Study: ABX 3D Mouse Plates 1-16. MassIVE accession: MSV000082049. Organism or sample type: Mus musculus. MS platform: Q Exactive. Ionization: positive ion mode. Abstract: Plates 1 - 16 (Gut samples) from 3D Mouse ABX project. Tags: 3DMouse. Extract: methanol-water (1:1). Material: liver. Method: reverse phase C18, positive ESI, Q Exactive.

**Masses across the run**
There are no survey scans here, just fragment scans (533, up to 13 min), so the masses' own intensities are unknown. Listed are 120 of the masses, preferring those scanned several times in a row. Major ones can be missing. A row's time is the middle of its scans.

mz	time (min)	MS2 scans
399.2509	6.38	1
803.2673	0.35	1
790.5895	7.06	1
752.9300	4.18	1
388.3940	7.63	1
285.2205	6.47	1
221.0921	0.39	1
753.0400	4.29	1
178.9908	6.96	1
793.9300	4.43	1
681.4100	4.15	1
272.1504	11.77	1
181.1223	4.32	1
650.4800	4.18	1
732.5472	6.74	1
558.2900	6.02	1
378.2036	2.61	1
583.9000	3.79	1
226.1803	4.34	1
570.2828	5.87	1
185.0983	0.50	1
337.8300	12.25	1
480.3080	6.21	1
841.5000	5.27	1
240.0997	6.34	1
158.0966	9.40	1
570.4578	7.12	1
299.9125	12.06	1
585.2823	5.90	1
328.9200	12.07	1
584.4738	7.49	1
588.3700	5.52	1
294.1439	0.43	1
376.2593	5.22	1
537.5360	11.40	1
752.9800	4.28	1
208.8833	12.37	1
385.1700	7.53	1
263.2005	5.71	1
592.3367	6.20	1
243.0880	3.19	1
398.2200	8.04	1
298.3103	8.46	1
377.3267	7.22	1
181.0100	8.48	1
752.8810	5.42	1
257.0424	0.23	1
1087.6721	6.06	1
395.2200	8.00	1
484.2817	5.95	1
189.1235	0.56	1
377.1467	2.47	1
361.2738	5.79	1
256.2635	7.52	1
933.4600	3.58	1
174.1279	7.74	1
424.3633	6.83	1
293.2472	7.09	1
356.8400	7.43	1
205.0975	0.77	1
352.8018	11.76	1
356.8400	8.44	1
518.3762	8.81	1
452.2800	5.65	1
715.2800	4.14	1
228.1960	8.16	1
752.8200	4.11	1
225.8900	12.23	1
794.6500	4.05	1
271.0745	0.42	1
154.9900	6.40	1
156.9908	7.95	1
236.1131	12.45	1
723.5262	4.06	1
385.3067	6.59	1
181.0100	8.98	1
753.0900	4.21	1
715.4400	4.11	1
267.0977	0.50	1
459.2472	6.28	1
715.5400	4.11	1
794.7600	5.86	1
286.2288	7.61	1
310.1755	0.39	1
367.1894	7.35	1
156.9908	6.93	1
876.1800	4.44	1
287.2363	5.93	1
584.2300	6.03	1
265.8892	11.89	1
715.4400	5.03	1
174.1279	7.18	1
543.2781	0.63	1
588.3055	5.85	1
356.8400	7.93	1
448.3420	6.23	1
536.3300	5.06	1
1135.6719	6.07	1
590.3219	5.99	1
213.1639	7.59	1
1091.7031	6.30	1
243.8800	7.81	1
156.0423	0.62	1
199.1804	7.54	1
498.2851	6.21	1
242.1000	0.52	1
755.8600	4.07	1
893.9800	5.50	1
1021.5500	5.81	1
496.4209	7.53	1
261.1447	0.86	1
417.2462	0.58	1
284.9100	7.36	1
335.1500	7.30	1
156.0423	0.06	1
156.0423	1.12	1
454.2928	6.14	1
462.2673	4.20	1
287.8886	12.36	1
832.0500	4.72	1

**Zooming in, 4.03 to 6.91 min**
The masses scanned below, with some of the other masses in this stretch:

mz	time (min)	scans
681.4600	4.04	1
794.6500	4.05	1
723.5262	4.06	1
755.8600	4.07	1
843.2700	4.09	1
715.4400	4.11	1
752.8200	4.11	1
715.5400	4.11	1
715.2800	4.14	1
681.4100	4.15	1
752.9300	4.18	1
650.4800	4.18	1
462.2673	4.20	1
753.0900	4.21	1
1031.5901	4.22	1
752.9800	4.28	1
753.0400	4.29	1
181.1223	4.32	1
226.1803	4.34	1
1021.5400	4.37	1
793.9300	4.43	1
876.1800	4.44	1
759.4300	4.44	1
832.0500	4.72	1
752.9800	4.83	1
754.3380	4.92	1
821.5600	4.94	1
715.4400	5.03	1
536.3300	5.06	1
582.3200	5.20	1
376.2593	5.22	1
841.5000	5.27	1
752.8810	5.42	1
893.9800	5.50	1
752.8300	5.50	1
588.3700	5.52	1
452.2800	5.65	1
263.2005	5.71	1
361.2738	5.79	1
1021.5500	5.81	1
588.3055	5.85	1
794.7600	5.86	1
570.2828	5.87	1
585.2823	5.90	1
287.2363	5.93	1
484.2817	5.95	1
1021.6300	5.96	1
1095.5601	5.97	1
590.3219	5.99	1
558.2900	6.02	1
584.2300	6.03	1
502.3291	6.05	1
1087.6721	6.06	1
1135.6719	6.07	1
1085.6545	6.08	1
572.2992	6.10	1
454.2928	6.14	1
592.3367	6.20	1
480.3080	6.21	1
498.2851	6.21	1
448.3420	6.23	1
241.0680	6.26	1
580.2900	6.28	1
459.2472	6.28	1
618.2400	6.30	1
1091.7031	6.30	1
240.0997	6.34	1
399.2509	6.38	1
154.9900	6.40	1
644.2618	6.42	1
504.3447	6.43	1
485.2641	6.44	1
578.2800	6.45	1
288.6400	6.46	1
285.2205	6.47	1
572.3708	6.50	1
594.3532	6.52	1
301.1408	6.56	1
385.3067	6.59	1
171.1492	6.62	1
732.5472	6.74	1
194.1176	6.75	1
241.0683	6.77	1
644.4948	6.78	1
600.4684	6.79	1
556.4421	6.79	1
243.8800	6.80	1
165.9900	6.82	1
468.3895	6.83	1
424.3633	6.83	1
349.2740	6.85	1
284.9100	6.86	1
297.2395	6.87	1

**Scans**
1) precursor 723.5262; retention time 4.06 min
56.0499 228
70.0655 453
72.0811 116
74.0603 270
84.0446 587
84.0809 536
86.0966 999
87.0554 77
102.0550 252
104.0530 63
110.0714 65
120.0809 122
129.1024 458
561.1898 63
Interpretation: Tentative formulas, best first: C39H71N4O8+ 0.18. Low-mass fragments fit 129.1024 C6H13N2O+, 120.0809 C8H10N+, 110.0714 C5H8N3+, 102.0550 C4H8NO2+, 87.0554 C3H7N2O+, 86.0966 C5H12N+, 84.0809 C5H10N+, 84.0446 C4H6NO+, 74.0603 C3H8NO+, 72.0811 C4H10N+, 70.0655 C4H8N+, 56.0499 C3H6N+. Often a marker: 86.0966 (leucine or isoleucine immonium), 84.0809 (lysine or pipecolate immonium), 84.0446 (glutamate or glutamine fragment); isomers are possible.

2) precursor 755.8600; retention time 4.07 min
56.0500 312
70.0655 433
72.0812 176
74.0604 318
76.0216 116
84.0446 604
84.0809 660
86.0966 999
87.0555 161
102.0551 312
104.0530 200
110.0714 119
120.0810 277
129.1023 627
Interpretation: Low-mass fragments fit 129.1023 C6H13N2O+, 120.0810 C8H10N+, 110.0714 C5H8N3+, 102.0551 C4H8NO2+, 87.0555 C3H7N2O+, 86.0966 C5H12N+, 84.0809 C5H10N+, 84.0446 C4H6NO+, 74.0604 C3H8NO+, 72.0812 C4H10N+, 70.0655 C4H8N+, 56.0500 C3H6N+. Often a marker: 120.0810 (phenylalanine immonium), 86.0966 (leucine or isoleucine immonium), 84.0809 (lysine or pipecolate immonium); isomers are possible.

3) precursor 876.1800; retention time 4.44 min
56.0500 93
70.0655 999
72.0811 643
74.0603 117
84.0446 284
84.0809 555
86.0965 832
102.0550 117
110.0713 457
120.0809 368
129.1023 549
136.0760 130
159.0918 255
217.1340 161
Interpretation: Low-mass fragments fit 159.0918 C10H11N2+, 136.0760 C8H10NO+, 129.1023 C6H13N2O+, 120.0809 C8H10N+, 110.0713 C5H8N3+, 102.0550 C4H8NO2+, 86.0965 C5H12N+, 84.0809 C5H10N+, 84.0446 C4H6NO+, 74.0603 C3H8NO+, 72.0811 C4H10N+, 70.0655 C4H8N+, 56.0500 C3H6N+. Often a marker: 159.0918 (tryptophan immonium), 120.0809 (phenylalanine immonium), 110.0713 (histidine immonium); isomers are possible.

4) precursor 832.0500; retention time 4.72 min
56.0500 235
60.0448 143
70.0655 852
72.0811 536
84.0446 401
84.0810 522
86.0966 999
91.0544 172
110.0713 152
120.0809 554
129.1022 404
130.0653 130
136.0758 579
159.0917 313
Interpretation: Low-mass fragments fit 159.0917 C10H11N2+, 136.0758 C8H10NO+, 130.0653 C9H8N+, 120.0809 C8H10N+, 110.0713 C5H8N3+, 91.0544 C7H7+, 86.0966 C5H12N+, 84.0810 C5H10N+, 84.0446 C4H6NO+, 72.0811 C4H10N+, 70.0655 C4H8N+, 60.0448 C2H6NO+, 56.0500 C3H6N+. Often a marker: 159.0917 (tryptophan immonium), 136.0758 (tyrosine immonium), 120.0809 (phenylalanine immonium); isomers are possible.

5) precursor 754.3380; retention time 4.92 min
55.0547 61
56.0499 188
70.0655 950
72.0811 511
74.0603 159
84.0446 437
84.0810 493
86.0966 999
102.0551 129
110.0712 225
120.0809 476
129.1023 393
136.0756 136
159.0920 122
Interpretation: Tentative formulas, best first: C35H52N3O15+ 0.14. Low-mass fragments fit 159.0920 C10H11N2+, 129.1023 C6H13N2O+, 120.0809 C8H10N+, 110.0712 C5H8N3+, 102.0551 C4H8NO2+, 86.0966 C5H12N+, 84.0810 C5H10N+, 84.0446 C4H6NO+, 74.0603 C3H8NO+, 72.0811 C4H10N+, 70.0655 C4H8N+, 56.0499 C3H6N+, 55.0547 C4H7+. Often a marker: 120.0809 (phenylalanine immonium), 110.0712 (histidine immonium), 86.0966 (leucine or isoleucine immonium); isomers are possible.

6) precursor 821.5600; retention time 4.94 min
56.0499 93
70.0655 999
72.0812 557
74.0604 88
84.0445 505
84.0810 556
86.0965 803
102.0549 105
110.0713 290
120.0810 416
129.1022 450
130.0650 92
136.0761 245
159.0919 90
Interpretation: Low-mass fragments fit 159.0919 C10H11N2+, 136.0761 C8H10NO+, 130.0650 C9H8N+, 120.0810 C8H10N+, 110.0713 C5H8N3+, 102.0549 C4H8NO2+, 86.0965 C5H12N+, 84.0810 C5H10N+, 84.0445 C4H6NO+, 74.0604 C3H8NO+, 72.0812 C4H10N+, 70.0655 C4H8N+, 56.0499 C3H6N+. Often a marker: 136.0761 (tyrosine immonium), 120.0810 (phenylalanine immonium), 110.0713 (histidine immonium); isomers are possible.

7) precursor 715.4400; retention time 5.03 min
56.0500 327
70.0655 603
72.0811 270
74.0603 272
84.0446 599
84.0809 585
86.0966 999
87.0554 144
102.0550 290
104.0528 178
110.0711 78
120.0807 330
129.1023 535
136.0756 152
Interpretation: Low-mass fragments fit 129.1023 C6H13N2O+, 120.0807 C8H10N+, 110.0711 C5H8N3+, 102.0550 C4H8NO2+, 87.0554 C3H7N2O+, 86.0966 C5H12N+, 84.0809 C5H10N+, 84.0446 C4H6NO+, 74.0603 C3H8NO+, 72.0811 C4H10N+, 70.0655 C4H8N+, 56.0500 C3H6N+. Often a marker: 120.0807 (phenylalanine immonium), 86.0966 (leucine or isoleucine immonium), 84.0809 (lysine or pipecolate immonium); isomers are possible.

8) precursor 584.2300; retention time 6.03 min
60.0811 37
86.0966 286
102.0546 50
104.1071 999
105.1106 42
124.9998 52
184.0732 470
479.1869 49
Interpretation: Tentative formulas, best first: C25H39NNaO13+ 0.09. Low-mass fragments fit 104.1071 C5H14NO+, 102.0546 C4H8NO2+, 86.0966 C5H12N+. Often a marker: 104.1071 (choline); isomers are possible.

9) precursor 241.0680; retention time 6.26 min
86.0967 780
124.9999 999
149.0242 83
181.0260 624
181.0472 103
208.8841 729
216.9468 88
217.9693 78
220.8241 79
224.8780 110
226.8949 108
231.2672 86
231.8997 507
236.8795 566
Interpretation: Losses from the precursor: C2H4O2 to 181.0472.

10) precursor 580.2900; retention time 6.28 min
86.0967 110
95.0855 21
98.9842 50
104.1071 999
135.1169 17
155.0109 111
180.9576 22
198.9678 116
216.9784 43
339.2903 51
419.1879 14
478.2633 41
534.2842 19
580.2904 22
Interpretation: Tentative formulas, best first: C28H47NNaO8S+ 0.34. Low-mass fragments fit 104.1071 C5H14NO+, 86.0967 C5H12N+. Often a marker: 104.1071 (choline); isomers are possible.

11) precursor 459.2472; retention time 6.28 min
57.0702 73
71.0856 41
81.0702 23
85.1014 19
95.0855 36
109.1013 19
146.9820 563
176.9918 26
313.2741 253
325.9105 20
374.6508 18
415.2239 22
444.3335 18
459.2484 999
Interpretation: Tentative composition C21H41NaO7P+. Likely class: Glycerophospholipids.
Ranked candidates for C21H41O7P [M+Na]+: 0.12 CCCCCCCCCCCCCCCC(=O)OCC(O)COP1(=O)OCCO1 (in silico); 0.88 other
Assigned peaks: 459.2484 precursor; 313.2741 C19H37O3+ (loss of C2H4NaO4P); 176.9918 C3H7NaO5P+; 146.9820 C2H5NaO4P+; 95.0855 C7H11+; 81.0702 C6H9+; 71.0856 C5H11+; 57.0702 C4H9+

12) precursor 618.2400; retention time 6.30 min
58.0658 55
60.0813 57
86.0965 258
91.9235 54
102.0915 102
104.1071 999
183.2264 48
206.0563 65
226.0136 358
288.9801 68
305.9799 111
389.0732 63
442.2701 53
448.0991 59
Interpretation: Low-mass fragments fit 104.1071 C5H14NO+, 102.0915 C5H12NO+, 86.0965 C5H12N+, 60.0813 C3H10N+, 58.0658 C3H8N+. Often a marker: 104.1071 (choline), 86.0965 (leucine or isoleucine immonium); isomers are possible.

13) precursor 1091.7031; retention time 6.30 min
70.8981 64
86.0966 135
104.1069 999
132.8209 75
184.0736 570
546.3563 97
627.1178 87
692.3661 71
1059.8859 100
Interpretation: Tentative composition C56H105N2O14P2+.
Assigned peaks: 184.0736 C5H15NO4P+; 104.1069 C5H14NO+; 86.0966 C5H12N+

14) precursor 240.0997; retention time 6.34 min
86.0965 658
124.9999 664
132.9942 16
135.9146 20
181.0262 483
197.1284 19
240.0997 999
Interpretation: [M]+ of C8H19NO5P; a weak lead is C[N+](C)(C)CCOP(=O)(O)OCCC=O or something close to it. Likely class: Organic phosphoric acids and derivatives.
Assigned peaks: 240.0997 precursor; 181.0262 C5H10O5P+ (loss of C3H9N); 124.9999 C2H6O4P+ (loss of C6H13NO); 86.0965 C5H12N+ (loss of C3H7O5P)

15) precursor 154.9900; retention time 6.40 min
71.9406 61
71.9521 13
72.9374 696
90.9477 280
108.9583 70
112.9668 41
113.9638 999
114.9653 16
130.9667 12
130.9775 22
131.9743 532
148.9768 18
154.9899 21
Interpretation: Likely inorganic or metal-containing ion.

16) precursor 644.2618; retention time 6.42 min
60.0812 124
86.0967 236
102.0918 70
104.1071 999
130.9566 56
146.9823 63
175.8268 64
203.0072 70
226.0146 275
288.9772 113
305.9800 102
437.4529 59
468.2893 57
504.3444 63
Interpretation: Low-mass fragments fit 104.1071 C5H14NO+, 102.0918 C5H12NO+, 86.0967 C5H12N+, 60.0812 C3H10N+. Often a marker: 104.1071 (choline), 86.0967 (leucine or isoleucine immonium); isomers are possible.

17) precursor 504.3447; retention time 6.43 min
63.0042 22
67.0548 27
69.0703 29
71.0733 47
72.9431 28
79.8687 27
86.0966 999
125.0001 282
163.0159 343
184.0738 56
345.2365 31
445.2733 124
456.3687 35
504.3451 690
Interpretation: Tentative composition C26H51NO6P+. Likely class: Glycerophospholipids.
Assigned peaks: 504.3451 precursor; 445.2733 C23H42O6P+ (loss of C3H9N); 184.0738 C5H15NO4P+; 163.0159 C5H8O4P+; 125.0001 C2H6O4P+; 86.0966 C5H12N+

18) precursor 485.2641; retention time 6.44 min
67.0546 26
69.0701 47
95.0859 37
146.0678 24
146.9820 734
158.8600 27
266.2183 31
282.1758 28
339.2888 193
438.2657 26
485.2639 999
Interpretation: Tentative composition C23H43NaO7P+.
Ranked candidates for C23H43O7P [M+Na]+: 0.13 CCCCCCCCC=CCCCCCCCC(=O)OCC(O)COP1(=O)OCCO1 (in silico); 0.87 other
Assigned peaks: 485.2639 precursor; 146.9820 C2H5NaO4P+; 95.0859 C7H11+; 69.0701 C5H9+

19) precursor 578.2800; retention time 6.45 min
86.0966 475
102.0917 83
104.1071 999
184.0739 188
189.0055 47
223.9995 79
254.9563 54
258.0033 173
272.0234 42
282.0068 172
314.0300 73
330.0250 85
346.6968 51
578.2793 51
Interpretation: Low-mass fragments fit 104.1071 C5H14NO+, 102.0917 C5H12NO+, 86.0966 C5H12N+. Often a marker: 104.1071 (choline); isomers are possible.

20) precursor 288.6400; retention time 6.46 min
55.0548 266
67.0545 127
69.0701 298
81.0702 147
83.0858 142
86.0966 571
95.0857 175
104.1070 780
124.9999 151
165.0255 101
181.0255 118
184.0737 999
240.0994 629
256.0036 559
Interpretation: Low-mass fragments fit 86.0966 C5H12N+, 83.0858 C6H11+, 81.0702 C6H9+, 69.0701 C5H9+, 67.0545 C5H7+, 55.0548 C4H7+.

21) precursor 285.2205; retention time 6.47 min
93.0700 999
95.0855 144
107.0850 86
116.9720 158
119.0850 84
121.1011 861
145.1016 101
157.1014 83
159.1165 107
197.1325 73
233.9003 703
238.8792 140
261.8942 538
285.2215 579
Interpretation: Tentative composition C20H29O+.
Assigned peaks: 285.2215 precursor; 197.1325 C15H17+ (loss of C5H12O); 159.1165 C12H15+ (loss of C8H14O); 157.1014 C12H13+ (loss of C8H16O); 145.1016 C11H13+ (loss of C9H16O); 121.1011 C9H13+ (loss of C11H16O); 119.0850 C9H11+ (loss of C11H18O); 107.0850 C8H11+ (loss of C12H18O); 95.0855 C7H11+ (loss of C13H18O); 93.0700 C7H9+ (loss of C13H20O)

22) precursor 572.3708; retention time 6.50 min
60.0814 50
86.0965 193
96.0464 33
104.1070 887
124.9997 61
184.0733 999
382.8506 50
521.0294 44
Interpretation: lysophosphatidylcholine; LPC 22:4; C30H54NO7P; [M+H]+.
Assigned peaks: 184.0733 C5H15NO4P+; 124.9997 C2H6O4P+; 104.1070 C5H14NO+; 86.0965 C5H12N+; 60.0814 C3H10N+

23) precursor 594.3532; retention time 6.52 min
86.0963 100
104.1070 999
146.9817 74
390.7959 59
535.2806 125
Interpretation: Appears at about the same time as scan 22, and together they fit one molecule, C30H54NO7P, as [M+H]+ there and [M+Na]+ here. Tentatively the lipid LPC 22:4 (C30H54NO7P, [M+Na]+).
Assigned peaks: 535.2806 C27H45NaO7P+ (loss of C3H9N); 146.9817 C2H5NaO4P+; 104.1070 C5H14NO+; 86.0963 C5H12N+

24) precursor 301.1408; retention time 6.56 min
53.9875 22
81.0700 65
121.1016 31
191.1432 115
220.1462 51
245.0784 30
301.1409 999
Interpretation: Tentative composition C16H22NaO4+. A better scan would help confirm this.
Assigned peaks: 301.1409 precursor; 245.0784 C12H14NaO4+ (loss of C4H8); 220.1462 C14H20O2+•; 191.1432 C13H19O+ (loss of C3H3NaO3); 121.1016 C9H13+ (loss of C7H9NaO4); 81.0700 C6H9+

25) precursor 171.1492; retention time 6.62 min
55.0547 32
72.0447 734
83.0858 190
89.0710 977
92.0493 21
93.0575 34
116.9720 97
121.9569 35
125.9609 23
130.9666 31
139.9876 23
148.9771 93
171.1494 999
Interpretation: [M+H]+ of C9H18N2O; best candidate, uncertain: 3-Cyclohexyl-1,1-dimethylurea, CN(C)C(=O)NC1CCCCC1.
Ranked candidates for C9H18N2O [M+H]+: 0.59 3-Cyclohexyl-1,1-dimethylurea, CN(C)C(=O)NC1CCCCC1; 0.41 other
Assigned peaks: 171.1494 precursor; 89.0710 C3H9N2O+ (loss of C6H10); 83.0858 C6H11+ (loss of C3H8N2O); 72.0447 C3H6NO+ (loss of C6H13N)

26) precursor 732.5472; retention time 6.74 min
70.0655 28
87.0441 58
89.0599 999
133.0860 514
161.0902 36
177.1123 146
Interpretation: [M+NH4]+ of C36H74O13; a weak lead is CCCCCCCCCCCCOCCOCCOCCOCCOCCOCCOCCOCCOCCOCCOCCOCCO or something close to it.
Assigned peaks: 177.1123 C8H17O4+; 133.0860 C6H13O3+; 89.0599 C4H9O2+; 87.0441 C4H7O2+

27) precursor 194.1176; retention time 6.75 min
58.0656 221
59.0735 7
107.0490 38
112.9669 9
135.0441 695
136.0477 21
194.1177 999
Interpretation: [M]+ of C11H16NO2; best candidate, uncertain: (4-carboxyphenyl)methyl-trimethylazanium, C[N+](C)(C)Cc1ccc(C(=O)O)cc1.
Ranked candidates for C11H16NO2 [M]+: 0.58 (4-carboxyphenyl)methyl-trimethylazanium, C[N+](C)(C)Cc1ccc(C(=O)O)cc1; 0.06 (3-carboxyphenyl)methyl-trimethylazanium, C[N+](C)(C)Cc1cccc(C(=O)O)c1; 0.36 other
Assigned peaks: 194.1177 precursor; 135.0441 C8H7O2+ (loss of C3H9N); 107.0490 C7H7O+ (loss of C4H9NO); 58.0656 C3H8N+ (loss of C8H8O2)

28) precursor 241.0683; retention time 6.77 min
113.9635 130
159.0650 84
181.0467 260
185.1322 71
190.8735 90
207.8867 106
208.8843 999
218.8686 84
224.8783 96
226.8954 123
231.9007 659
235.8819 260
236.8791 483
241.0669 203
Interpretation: Ion formula C9H14NaO6+; adduct and structure open. Much of the strong signal is not assigned to this ion.

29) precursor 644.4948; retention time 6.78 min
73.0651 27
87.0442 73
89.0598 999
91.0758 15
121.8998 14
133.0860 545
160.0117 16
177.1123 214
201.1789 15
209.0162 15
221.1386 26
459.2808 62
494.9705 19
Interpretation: C32H70NO11+; most likely C32H66O11 as [M+NH4]+. No structure assigned.
Ranked candidates for C32H66O11 [M+NH4]+: 0.37 CCCCCCCCCCCCOCCOCCOCCOCCOCCOCCOCCOCCOCCOCCO; 0.06 CC(C)CC(C)CC(CC(C)C)OCCOCCOCCOCCOCCOCCOCCOCCOCCOCCO; 0.04 CCCCCCCCCCC(C)OCCOCCOCCOCCOCCOCCOCCOCCOCCOCCO (in silico); 0.53 other
Assigned peaks: 459.2808 C20H43O11+ (loss of C12H27N); 177.1123 C8H17O4+; 133.0860 C6H13O3+; 89.0598 C4H9O2+; 87.0442 C4H7O2+

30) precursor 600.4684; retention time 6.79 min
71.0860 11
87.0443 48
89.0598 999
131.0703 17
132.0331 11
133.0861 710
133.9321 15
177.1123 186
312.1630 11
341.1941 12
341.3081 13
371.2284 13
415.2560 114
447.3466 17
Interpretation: [M+NH4]+ of C30H62O10; probably Polidocanol, CCCCCCCCCCCCOCCOCCOCCOCCOCCOCCOCCOCCOCCO or a near isomer. Likely class: Organooxygen compounds.
Assigned peaks: 415.2560 C18H39O10+ (loss of C12H27N); 177.1123 C8H17O4+; 133.0861 C6H13O3+; 89.0598 C4H9O2+; 87.0443 C4H7O2+

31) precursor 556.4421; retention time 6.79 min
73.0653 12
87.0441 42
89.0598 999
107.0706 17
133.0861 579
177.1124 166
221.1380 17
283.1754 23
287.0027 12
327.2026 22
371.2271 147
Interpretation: [M+NH4]+ of C28H58O9; probably Octaethylene glycol monododecyl ether, CCCCCCCCCCCCOCCOCCOCCOCCOCCOCCOCCOCCO or a near isomer.
Assigned peaks: 371.2271 C16H35O9+ (loss of C12H27N); 177.1124 C8H17O4+; 133.0861 C6H13O3+; 89.0598 C4H9O2+; 87.0441 C4H7O2+

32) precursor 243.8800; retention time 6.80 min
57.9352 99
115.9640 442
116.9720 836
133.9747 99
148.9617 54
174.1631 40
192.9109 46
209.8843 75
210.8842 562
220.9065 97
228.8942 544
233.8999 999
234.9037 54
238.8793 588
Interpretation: Likely inorganic or metal-containing ion.

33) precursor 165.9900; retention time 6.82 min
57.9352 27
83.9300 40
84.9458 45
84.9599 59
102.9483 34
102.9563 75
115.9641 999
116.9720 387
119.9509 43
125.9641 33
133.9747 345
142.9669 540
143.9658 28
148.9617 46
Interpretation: Likely inorganic or metal-containing ion.

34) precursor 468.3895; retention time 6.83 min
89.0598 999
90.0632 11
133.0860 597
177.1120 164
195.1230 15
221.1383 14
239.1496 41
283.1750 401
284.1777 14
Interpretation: C24H54NO7+; most likely C24H50O7 as [M+NH4]+. No structure assigned. Likely class: Organooxygen compounds.
Ranked candidates for C24H50O7 [M+NH4]+: 0.38 Hexaethylene glycol monododecyl ether, CCCCCCCCCCCCOCCOCCOCCOCCOCCOCCO; 0.05 CCCCCCCCCCC(C)OCCOCCOCCOCCOCCOCCO (in silico); 0.57 other
Assigned peaks: 283.1750 C12H27O7+ (loss of C12H27N); 239.1496 C10H23O6+

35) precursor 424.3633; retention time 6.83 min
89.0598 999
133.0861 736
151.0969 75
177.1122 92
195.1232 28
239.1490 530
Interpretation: [M+NH4]+ of C22H46O6; probably Laureth-5, CCCCCCCCCCCCOCCOCCOCCOCCOCCO or a near isomer. Likely class: Organooxygen compounds.
Ranked candidates for C22H46O6 [M+NH4]+: 0.49 Laureth-5, CCCCCCCCCCCCOCCOCCOCCOCCOCCO; 0.17 CCCCCCCCCCC(C)OCCOCCOCCOCCOCCO; 0.09 CCCCCCCCCC(CC)OCCOCCOCCOCCOCCO; 0.04 CCCCCCCC(CCCC)OCCOCCOCCOCCOCCO; 0.21 other
Assigned peaks: 239.1490 C10H23O6+ (loss of C12H27N); 151.0969 C6H15O4+

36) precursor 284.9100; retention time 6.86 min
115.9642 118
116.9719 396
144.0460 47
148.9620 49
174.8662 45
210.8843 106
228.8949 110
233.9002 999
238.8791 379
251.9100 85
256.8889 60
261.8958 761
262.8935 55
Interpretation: Likely inorganic or metal-containing ion.

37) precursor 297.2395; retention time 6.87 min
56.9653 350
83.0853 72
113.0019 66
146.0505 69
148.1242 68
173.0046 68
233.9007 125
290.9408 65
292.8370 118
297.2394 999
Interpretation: Likely inorganic or metal-containing ion. A better scan would help confirm this.

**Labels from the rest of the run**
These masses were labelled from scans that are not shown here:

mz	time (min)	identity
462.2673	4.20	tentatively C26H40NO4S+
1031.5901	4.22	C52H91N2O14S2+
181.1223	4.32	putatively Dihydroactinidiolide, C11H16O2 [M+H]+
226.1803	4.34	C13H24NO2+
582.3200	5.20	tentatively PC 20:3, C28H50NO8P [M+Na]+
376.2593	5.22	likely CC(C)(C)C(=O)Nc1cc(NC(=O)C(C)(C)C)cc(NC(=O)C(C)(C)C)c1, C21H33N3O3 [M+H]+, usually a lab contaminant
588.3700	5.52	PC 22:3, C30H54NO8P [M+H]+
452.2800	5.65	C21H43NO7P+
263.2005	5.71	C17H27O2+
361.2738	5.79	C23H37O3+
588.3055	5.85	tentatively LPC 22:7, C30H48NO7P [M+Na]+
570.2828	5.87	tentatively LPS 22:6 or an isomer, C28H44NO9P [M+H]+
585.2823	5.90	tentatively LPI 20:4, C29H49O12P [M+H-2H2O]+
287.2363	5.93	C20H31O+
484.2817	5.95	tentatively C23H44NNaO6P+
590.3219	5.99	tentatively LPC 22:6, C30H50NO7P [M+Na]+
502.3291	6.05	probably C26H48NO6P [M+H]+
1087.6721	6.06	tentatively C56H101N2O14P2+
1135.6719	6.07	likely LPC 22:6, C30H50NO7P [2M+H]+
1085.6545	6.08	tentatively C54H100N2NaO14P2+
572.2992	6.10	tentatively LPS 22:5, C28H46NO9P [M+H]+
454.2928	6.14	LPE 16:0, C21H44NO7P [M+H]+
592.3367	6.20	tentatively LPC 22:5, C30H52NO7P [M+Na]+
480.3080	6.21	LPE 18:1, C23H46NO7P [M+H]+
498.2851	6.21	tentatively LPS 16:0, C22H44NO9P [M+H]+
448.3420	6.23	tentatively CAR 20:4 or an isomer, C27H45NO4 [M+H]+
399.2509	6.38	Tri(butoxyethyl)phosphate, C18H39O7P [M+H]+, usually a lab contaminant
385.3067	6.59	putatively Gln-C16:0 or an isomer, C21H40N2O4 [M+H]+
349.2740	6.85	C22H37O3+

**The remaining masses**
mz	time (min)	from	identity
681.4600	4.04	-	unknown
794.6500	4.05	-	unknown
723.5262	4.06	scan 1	unknown
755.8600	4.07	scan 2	unknown
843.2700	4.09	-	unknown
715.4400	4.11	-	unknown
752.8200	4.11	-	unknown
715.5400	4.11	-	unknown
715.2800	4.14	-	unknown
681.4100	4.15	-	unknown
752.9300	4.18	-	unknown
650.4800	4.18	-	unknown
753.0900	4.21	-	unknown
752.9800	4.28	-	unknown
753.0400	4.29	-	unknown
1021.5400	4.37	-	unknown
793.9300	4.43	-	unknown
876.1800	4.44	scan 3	unknown
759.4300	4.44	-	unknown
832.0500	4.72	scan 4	unknown
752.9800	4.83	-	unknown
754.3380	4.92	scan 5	unknown
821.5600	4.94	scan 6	unknown
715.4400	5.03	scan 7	unknown
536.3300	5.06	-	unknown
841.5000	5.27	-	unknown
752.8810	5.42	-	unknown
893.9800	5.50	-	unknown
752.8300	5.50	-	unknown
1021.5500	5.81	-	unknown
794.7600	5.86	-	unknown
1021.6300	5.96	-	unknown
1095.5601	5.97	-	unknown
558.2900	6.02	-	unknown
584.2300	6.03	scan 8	unknown
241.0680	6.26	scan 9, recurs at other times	unknown (perhaps background, or a peak's tail)
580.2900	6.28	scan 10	unknown
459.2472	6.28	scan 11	tentatively C21H41NaO7P+
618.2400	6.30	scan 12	unknown
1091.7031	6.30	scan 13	tentatively C56H105N2O14P2+
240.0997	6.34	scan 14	tentatively C[N+](C)(C)CCOP(=O)(O)OCCC=O or an isomer, C8H19NO5P [M]+
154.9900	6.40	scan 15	probably an inorganic or metal-containing ion
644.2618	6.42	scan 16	unknown
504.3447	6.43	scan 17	tentatively C26H51NO6P+
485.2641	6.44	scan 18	tentatively C23H43NaO7P+
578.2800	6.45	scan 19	unknown
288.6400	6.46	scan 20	unknown
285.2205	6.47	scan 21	tentatively C20H29O+
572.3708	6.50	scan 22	LPC 22:4, C30H54NO7P [M+H]+
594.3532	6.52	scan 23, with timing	probably [M+Na]+ of the molecule that gives 572.3708 (LPC 22:4)
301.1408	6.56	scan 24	tentatively C16H22NaO4+
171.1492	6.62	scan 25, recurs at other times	tentatively 3-Cyclohexyl-1,1-dimethylurea, C9H18N2O [M+H]+ (perhaps background, or a peak's tail)
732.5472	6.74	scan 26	tentatively CCCCCCCCCCCCOCCOCCOCCOCCOCCOCCOCCOCCOCCOCCOCCOCCO or an isomer, C36H74O13 [M+NH4]+, usually a lab contaminant
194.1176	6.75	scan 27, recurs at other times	tentatively (4-carboxyphenyl)methyl-trimethylazanium, C11H16NO2 [M]+, usually a lab contaminant (perhaps background, or a peak's tail)
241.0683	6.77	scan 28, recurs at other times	probably C9H14NaO6+ (the spectrum may be mixed) (perhaps background, or a peak's tail)
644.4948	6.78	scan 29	probably C32H66O11 [M+NH4]+, in a PEG-type series, so probably a contaminant
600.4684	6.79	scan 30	likely Polidocanol or an isomer, C30H62O10 [M+NH4]+, usually a lab contaminant
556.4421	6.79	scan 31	likely Octaethylene glycol monododecyl ether or an isomer, C28H58O9 [M+NH4]+, usually a lab contaminant
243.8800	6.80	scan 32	probably an inorganic or metal-containing ion
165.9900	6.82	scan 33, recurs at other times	probably an inorganic or metal-containing ion (perhaps background, or a peak's tail)
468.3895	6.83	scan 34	probably C24H50O7 [M+NH4]+, in a PEG-type series, so probably a contaminant
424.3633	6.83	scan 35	likely Laureth-5 or an isomer, C22H46O6 [M+NH4]+, usually a lab contaminant
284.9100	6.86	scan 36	probably an inorganic or metal-containing ion
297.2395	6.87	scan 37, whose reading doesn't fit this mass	unknown

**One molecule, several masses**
- At 6.50 min, 2 masses probably come from one molecule, LPC 22:4 (C30H54NO7P): 572.3708 [M+H]+ and 594.3532 [M+Na]+.